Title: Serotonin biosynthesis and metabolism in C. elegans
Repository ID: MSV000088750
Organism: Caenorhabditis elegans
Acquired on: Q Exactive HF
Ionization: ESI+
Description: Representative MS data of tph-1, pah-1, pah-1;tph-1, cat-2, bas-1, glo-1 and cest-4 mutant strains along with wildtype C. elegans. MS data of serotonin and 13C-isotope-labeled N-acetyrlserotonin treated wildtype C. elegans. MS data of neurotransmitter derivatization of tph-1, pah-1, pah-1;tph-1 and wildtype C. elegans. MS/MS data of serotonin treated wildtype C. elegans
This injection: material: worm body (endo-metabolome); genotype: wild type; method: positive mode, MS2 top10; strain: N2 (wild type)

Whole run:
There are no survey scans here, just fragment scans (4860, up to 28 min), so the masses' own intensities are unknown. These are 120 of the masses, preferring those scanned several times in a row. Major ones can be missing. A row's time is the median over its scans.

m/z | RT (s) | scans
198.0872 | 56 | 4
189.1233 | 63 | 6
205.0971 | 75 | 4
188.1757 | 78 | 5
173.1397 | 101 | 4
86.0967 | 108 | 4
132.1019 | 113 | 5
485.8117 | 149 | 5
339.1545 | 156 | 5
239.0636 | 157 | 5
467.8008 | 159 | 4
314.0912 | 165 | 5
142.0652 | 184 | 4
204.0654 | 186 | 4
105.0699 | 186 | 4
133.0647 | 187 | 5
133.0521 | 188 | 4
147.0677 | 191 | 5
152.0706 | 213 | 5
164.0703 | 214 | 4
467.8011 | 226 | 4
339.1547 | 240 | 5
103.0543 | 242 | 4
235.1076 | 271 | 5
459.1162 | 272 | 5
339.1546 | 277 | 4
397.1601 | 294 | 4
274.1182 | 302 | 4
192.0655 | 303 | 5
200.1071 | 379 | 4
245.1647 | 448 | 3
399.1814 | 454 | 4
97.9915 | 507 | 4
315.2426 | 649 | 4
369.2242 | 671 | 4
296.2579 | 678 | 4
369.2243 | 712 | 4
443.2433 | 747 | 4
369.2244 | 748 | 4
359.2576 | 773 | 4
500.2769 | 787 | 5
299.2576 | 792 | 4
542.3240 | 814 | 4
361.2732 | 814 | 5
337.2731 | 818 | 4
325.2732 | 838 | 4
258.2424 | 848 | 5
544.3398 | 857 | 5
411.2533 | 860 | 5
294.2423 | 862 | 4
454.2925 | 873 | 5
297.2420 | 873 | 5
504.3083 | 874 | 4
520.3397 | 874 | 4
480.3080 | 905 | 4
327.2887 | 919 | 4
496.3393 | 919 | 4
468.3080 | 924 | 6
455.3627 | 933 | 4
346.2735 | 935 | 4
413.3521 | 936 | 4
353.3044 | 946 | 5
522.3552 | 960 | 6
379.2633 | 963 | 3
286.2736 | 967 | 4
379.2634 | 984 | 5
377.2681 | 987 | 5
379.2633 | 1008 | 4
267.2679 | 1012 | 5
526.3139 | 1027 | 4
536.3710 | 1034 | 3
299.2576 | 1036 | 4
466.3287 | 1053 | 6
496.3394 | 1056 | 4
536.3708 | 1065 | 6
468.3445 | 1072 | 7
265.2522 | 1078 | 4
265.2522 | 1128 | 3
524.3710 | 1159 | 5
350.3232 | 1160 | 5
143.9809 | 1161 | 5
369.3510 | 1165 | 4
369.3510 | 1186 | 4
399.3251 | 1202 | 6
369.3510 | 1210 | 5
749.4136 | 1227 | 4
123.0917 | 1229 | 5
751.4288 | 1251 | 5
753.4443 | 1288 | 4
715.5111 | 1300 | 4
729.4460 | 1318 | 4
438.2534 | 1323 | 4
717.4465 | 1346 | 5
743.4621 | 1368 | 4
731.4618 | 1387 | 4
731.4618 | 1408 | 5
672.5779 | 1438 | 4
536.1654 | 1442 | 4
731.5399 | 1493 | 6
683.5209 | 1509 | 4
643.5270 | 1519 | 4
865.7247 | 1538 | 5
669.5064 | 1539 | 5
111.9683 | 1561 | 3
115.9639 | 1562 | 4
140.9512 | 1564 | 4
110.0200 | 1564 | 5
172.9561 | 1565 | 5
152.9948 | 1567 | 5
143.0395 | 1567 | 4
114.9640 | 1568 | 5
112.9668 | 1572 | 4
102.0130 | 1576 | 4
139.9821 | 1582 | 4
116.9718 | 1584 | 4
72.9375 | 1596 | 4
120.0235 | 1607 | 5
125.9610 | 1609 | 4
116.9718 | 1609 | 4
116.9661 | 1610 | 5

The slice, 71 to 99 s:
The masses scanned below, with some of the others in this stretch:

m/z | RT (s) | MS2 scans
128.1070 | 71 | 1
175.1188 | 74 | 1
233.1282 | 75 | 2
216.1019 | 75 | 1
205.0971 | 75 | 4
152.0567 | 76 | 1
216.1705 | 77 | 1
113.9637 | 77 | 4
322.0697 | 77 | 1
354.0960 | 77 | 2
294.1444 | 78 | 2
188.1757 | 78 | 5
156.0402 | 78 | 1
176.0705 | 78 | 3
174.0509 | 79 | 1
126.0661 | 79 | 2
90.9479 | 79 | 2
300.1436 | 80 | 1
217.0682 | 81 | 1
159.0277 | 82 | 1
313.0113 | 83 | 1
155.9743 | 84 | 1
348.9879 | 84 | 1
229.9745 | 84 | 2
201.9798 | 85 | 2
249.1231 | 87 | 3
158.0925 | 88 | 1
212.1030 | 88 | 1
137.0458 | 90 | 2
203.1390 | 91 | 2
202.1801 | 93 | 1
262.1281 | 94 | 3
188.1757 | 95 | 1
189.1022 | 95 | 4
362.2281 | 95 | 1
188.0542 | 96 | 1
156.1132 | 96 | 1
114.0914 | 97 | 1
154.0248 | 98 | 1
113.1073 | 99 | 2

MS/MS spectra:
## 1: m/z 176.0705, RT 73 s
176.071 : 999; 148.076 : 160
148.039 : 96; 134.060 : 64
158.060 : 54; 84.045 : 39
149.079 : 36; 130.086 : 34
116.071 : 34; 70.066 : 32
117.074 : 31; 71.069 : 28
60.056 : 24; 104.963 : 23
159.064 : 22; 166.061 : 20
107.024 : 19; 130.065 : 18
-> Composition C10H10NO2+; not identified further.

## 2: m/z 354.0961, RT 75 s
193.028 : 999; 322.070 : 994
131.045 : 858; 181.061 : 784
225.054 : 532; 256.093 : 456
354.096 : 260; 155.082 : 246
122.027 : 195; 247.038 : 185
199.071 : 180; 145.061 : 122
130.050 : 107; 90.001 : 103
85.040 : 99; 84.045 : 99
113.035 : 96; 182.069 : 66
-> Formula candidates: C11H20N3O8S+, score 0.61. Top candidate: [M+H]+ of C11H19N3O8S. Precursor loses CH4O to 322.070, C5H7NO3 to 225.054. Fragments with one fitting formula: 155.082 C7H11N2O2+, 145.061 C5H9N2O3+, 130.050 C5H8NO3+, 85.040 C3H5N2O+, 84.045 C4H6NO+.

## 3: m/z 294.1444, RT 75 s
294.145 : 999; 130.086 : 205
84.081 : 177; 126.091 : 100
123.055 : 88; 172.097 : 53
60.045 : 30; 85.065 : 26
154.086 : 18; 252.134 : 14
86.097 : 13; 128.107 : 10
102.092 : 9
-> C14H20N3O4+; most likely C14H20N3O4 as [M]+. No structure assigned. Class: Carboxylic acids and derivatives.
Ranked candidates for C14H20N3O4 [M]+: CC(=O)NC(CCCC[n+]1cccc(C(N)=O)c1)C(=O)O (in silico) (0.16); something else (0.84)

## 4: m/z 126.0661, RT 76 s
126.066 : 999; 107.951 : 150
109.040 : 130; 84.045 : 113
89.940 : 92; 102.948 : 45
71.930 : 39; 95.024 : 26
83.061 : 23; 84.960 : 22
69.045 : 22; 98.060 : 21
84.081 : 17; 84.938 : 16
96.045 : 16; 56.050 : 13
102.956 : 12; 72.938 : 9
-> C5H8N3O+; most likely C5H7N3O as [M+H]+. No structure assigned.

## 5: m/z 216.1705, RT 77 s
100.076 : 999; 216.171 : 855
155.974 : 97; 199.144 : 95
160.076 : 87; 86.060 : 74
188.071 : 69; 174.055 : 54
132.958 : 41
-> Formula candidates: C10H22N3O2+, score 0.89. Top candidate: [M+H]+ of C10H21N3O2. Fragments with one fitting formula: 100.076 C5H10NO+, 86.060 C4H8NO+.

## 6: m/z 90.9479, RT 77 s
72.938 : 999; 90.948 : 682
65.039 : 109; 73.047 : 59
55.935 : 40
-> Precursor loses H2O to 72.938.

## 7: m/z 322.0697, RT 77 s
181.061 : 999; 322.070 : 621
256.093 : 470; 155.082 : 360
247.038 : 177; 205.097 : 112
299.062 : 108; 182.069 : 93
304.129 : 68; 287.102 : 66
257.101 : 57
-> Formula candidates: C10H16N3O7S+, score 0.60. Top candidate: [M+H]+ of C10H15N3O7S. Precursor loses C2H5NO2 to 247.038. Fragments with one fitting formula: 155.082 C7H11N2O2+.

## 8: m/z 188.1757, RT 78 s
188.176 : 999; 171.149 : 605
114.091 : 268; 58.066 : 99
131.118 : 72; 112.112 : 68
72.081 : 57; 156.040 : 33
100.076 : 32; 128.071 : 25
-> Putatively N8-Acetylspermidine (C9H21N3O, [M+H]+): CC(O)=NCCCCNCCCN. (Organic acids and derivatives / Carboximidic acids and derivatives)

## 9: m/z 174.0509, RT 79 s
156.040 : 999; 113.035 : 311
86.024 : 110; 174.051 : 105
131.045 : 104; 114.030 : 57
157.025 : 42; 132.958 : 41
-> Composition C5H8N3O4+; not identified further.

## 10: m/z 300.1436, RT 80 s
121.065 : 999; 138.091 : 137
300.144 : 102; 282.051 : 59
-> C14H22NO6+; most likely C14H21NO6 as [M+H]+. No structure assigned.
Ranked candidates for C14H21NO6 [M+H]+: NCCc1ccc(OC2OC(CO)C(O)C(O)C2O)cc1 (in silico) (0.15); something else (0.85)

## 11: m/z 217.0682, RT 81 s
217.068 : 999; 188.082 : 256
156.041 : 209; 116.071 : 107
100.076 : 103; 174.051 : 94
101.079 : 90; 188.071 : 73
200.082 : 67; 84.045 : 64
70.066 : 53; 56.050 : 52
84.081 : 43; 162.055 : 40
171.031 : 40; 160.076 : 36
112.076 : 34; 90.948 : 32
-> Fragments with one fitting formula: 112.076 C6H10NO+, 84.045 C4H6NO+, 70.066 C4H8N+. Often a marker: 84.045 (glutamate or glutamine fragment), 70.066 (proline immonium); isomers are possible.

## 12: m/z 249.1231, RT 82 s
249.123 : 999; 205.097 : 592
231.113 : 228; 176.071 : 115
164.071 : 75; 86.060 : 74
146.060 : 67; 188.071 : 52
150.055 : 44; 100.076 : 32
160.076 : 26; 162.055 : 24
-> C13H17N2O3+; most likely C13H16N2O3 as [M+H]+. No structure assigned.

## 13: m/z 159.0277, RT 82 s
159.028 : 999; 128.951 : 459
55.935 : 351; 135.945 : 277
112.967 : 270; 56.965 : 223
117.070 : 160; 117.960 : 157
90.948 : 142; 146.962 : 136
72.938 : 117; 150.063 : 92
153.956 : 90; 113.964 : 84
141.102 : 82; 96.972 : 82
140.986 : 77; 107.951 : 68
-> Unassigned.

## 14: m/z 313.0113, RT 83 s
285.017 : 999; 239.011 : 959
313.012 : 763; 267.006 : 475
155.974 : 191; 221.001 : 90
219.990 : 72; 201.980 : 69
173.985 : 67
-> Precursor loses CO to 285.017, CH2O2 to 267.006, C2H2O3 to 239.011.

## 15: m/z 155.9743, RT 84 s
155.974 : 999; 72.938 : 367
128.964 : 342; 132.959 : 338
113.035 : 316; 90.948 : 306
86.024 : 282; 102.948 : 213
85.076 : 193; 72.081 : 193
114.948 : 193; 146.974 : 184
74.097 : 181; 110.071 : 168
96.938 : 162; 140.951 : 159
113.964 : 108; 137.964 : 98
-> Likely inorganic or metal-containing ion.

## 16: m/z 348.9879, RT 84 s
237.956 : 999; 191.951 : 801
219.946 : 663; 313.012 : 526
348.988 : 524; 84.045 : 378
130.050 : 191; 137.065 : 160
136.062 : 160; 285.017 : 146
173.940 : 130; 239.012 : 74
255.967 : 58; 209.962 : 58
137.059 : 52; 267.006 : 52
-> Precursor loses HCl to 313.012, C5H7NO3 to 219.946. Fragments with one fitting formula: 136.062 C5H6N5+, 130.050 C5H8NO3+, 84.045 C4H6NO+. Often a marker: 136.062 (protonated adenine), 84.045 (glutamate or glutamine fragment); isomers are possible.

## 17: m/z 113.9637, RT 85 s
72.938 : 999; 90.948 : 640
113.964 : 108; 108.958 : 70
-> Likely iron adduct ion: FeC2H4NO+.

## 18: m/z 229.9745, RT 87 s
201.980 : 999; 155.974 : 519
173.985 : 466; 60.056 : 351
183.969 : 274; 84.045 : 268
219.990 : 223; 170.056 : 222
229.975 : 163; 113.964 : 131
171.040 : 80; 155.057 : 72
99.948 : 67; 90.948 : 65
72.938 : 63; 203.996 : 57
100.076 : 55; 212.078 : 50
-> Likely inorganic or metal-containing ion.

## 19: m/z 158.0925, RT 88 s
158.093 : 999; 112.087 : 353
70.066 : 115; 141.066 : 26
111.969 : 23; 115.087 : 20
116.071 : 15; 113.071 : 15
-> C6H12N3O2+; most likely C6H11N3O2 as [M+H]+. No structure assigned. Class: Carboxylic acids and derivatives.
Ranked candidates for C6H11N3O2 [M+H]+: 2-amino-5-(cyanoamino)pentanoic acid, N#CNCCCC(N)C(=O)O (0.30); NC1=NCCCC(C(=O)O)N1 (0.23); 2-amino-2-(propyliminomethylimino)acetic acid, CCCN=CN=C(N)C(=O)O (0.04); something else (0.43)

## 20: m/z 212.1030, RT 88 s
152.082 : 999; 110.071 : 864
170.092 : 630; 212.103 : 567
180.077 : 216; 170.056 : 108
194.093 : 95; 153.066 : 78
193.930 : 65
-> Likely methyl (2S)-2-acetamido-3-(1H-imidazol-5-yl)propanoate, COC(=O)C(Cc1cnc[nH]1)NC(C)=O (C9H13N3O3, [M+H]+). Class: Carboxylic acids and derivatives.
Ranked candidates for C9H13N3O3 [M+H]+: methyl (2S)-2-acetamido-3-(1H-imidazol-5-yl)propanoate, COC(=O)C(Cc1cnc[nH]1)NC(C)=O (0.72); something else (0.28)

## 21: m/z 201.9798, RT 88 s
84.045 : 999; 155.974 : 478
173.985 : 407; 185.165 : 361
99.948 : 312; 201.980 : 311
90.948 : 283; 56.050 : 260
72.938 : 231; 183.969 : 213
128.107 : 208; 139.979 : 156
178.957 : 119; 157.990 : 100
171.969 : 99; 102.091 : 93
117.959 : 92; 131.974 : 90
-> Likely inorganic or metal-containing ion.

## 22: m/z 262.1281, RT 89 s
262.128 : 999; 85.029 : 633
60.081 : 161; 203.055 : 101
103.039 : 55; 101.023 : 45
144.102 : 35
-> C11H19NO6, seen as [M+H]+: CAR 4:1;O2. Class: acylcarnitine.

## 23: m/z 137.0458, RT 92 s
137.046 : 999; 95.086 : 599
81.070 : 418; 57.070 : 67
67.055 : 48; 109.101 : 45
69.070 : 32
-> Composition C5H5N4O+; not identified further.

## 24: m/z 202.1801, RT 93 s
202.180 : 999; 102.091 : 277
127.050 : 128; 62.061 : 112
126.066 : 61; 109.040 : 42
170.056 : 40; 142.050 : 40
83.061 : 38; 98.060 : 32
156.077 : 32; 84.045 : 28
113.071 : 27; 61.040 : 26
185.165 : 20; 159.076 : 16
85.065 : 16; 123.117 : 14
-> Likely 4-Hydroxy-1-(2-hydroxyethyl)-2,2,6,6-tetramethylpiperidine, CC1(C)CC(O)CC(C)(C)N1CCO (C11H23NO2, [M+H]+).
Ranked candidates for C11H23NO2 [M+H]+: 4-Hydroxy-1-(2-hydroxyethyl)-2,2,6,6-tetramethylpiperidine, CC1(C)CC(O)CC(C)(C)N1CCO (0.82); something else (0.18)

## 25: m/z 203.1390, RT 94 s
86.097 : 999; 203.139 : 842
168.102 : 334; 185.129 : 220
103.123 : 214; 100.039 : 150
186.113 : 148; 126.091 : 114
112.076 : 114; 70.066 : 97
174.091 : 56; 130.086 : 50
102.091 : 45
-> C9H19N2O3+; most likely C9H18N2O3 as [M+H]+. No structure assigned.
Ranked candidates for C9H18N2O3 [M+H]+: 4-(5-aminopentylamino)-4-oxobutanoic acid, NCCCCCNC(=O)CCC(=O)O (in silico) (0.19); something else (0.81)

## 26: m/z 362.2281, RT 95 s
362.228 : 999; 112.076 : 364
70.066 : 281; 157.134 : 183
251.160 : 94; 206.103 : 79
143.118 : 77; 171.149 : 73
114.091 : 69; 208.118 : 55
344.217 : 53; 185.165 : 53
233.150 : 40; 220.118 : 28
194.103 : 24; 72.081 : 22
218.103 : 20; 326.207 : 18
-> Formula only (level 4): C16H31N3O6, [M+H]+.

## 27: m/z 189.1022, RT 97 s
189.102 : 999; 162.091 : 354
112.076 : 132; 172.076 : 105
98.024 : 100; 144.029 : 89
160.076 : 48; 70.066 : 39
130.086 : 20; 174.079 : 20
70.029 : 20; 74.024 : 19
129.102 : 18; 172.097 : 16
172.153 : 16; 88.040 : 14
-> Composition C11H13N2O+; not identified further.

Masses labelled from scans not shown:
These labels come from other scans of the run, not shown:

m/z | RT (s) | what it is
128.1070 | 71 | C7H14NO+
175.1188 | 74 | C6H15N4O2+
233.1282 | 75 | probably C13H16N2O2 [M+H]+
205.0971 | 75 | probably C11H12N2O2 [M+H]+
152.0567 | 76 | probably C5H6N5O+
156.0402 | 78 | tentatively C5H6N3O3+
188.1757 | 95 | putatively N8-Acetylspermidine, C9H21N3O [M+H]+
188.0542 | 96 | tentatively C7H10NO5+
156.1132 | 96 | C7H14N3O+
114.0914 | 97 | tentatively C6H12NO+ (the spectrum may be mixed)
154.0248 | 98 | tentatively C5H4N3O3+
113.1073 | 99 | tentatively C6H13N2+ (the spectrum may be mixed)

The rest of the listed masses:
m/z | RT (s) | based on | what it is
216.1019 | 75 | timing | probably [M+H-NH3]+ of the molecule that gives 233.1282 (C13H16N2O2)
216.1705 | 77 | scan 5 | unknown
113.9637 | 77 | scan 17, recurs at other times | probably an iron adduct ion (perhaps background, or a peak's tail)
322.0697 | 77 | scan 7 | unknown
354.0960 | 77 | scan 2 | unknown
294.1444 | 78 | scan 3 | probably C14H20N3O4 [M]+
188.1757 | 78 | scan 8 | putatively N8-Acetylspermidine, C9H21N3O [M+H]+
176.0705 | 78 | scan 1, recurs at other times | C10H10NO2+ (perhaps background, or a peak's tail)
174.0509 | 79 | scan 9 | C5H8N3O4+
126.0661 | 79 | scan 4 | probably C5H7N3O [M+H]+
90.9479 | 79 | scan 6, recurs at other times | unknown (perhaps background, or a peak's tail)
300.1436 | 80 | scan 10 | probably C14H21NO6 [M+H]+
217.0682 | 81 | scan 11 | unknown
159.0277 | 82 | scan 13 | unknown
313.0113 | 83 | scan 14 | unknown
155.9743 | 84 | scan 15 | probably an inorganic or metal-containing ion
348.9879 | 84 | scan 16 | unknown
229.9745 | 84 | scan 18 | probably an inorganic or metal-containing ion
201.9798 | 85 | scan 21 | probably an inorganic or metal-containing ion
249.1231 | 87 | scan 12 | probably C13H16N2O3 [M+H]+
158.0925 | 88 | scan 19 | probably C6H11N3O2 [M+H]+
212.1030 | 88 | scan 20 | likely methyl (2S)-2-acetamido-3-(1H-imidazol-5-yl)propanoate, C9H13N3O3 [M+H]+
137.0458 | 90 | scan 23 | probably C5H5N4O+
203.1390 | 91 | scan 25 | probably C9H18N2O3 [M+H]+
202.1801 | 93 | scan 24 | likely 4-Hydroxy-1-(2-hydroxyethyl)-2,2,6,6-tetramethylpiperidine, C11H23NO2 [M+H]+, usually a lab contaminant
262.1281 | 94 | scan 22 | putatively CAR 4:1;O2, C11H19NO6 [M+H]+
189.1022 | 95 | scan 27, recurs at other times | C11H13N2O+ (perhaps background, or a peak's tail)
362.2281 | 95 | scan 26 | probably C16H31N3O6 [M+H]+

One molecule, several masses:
- At 75 s, 2 masses probably come from one molecule, C13H16N2O2: 233.1282 [M+H]+ and 216.1019 [M+H-NH3]+.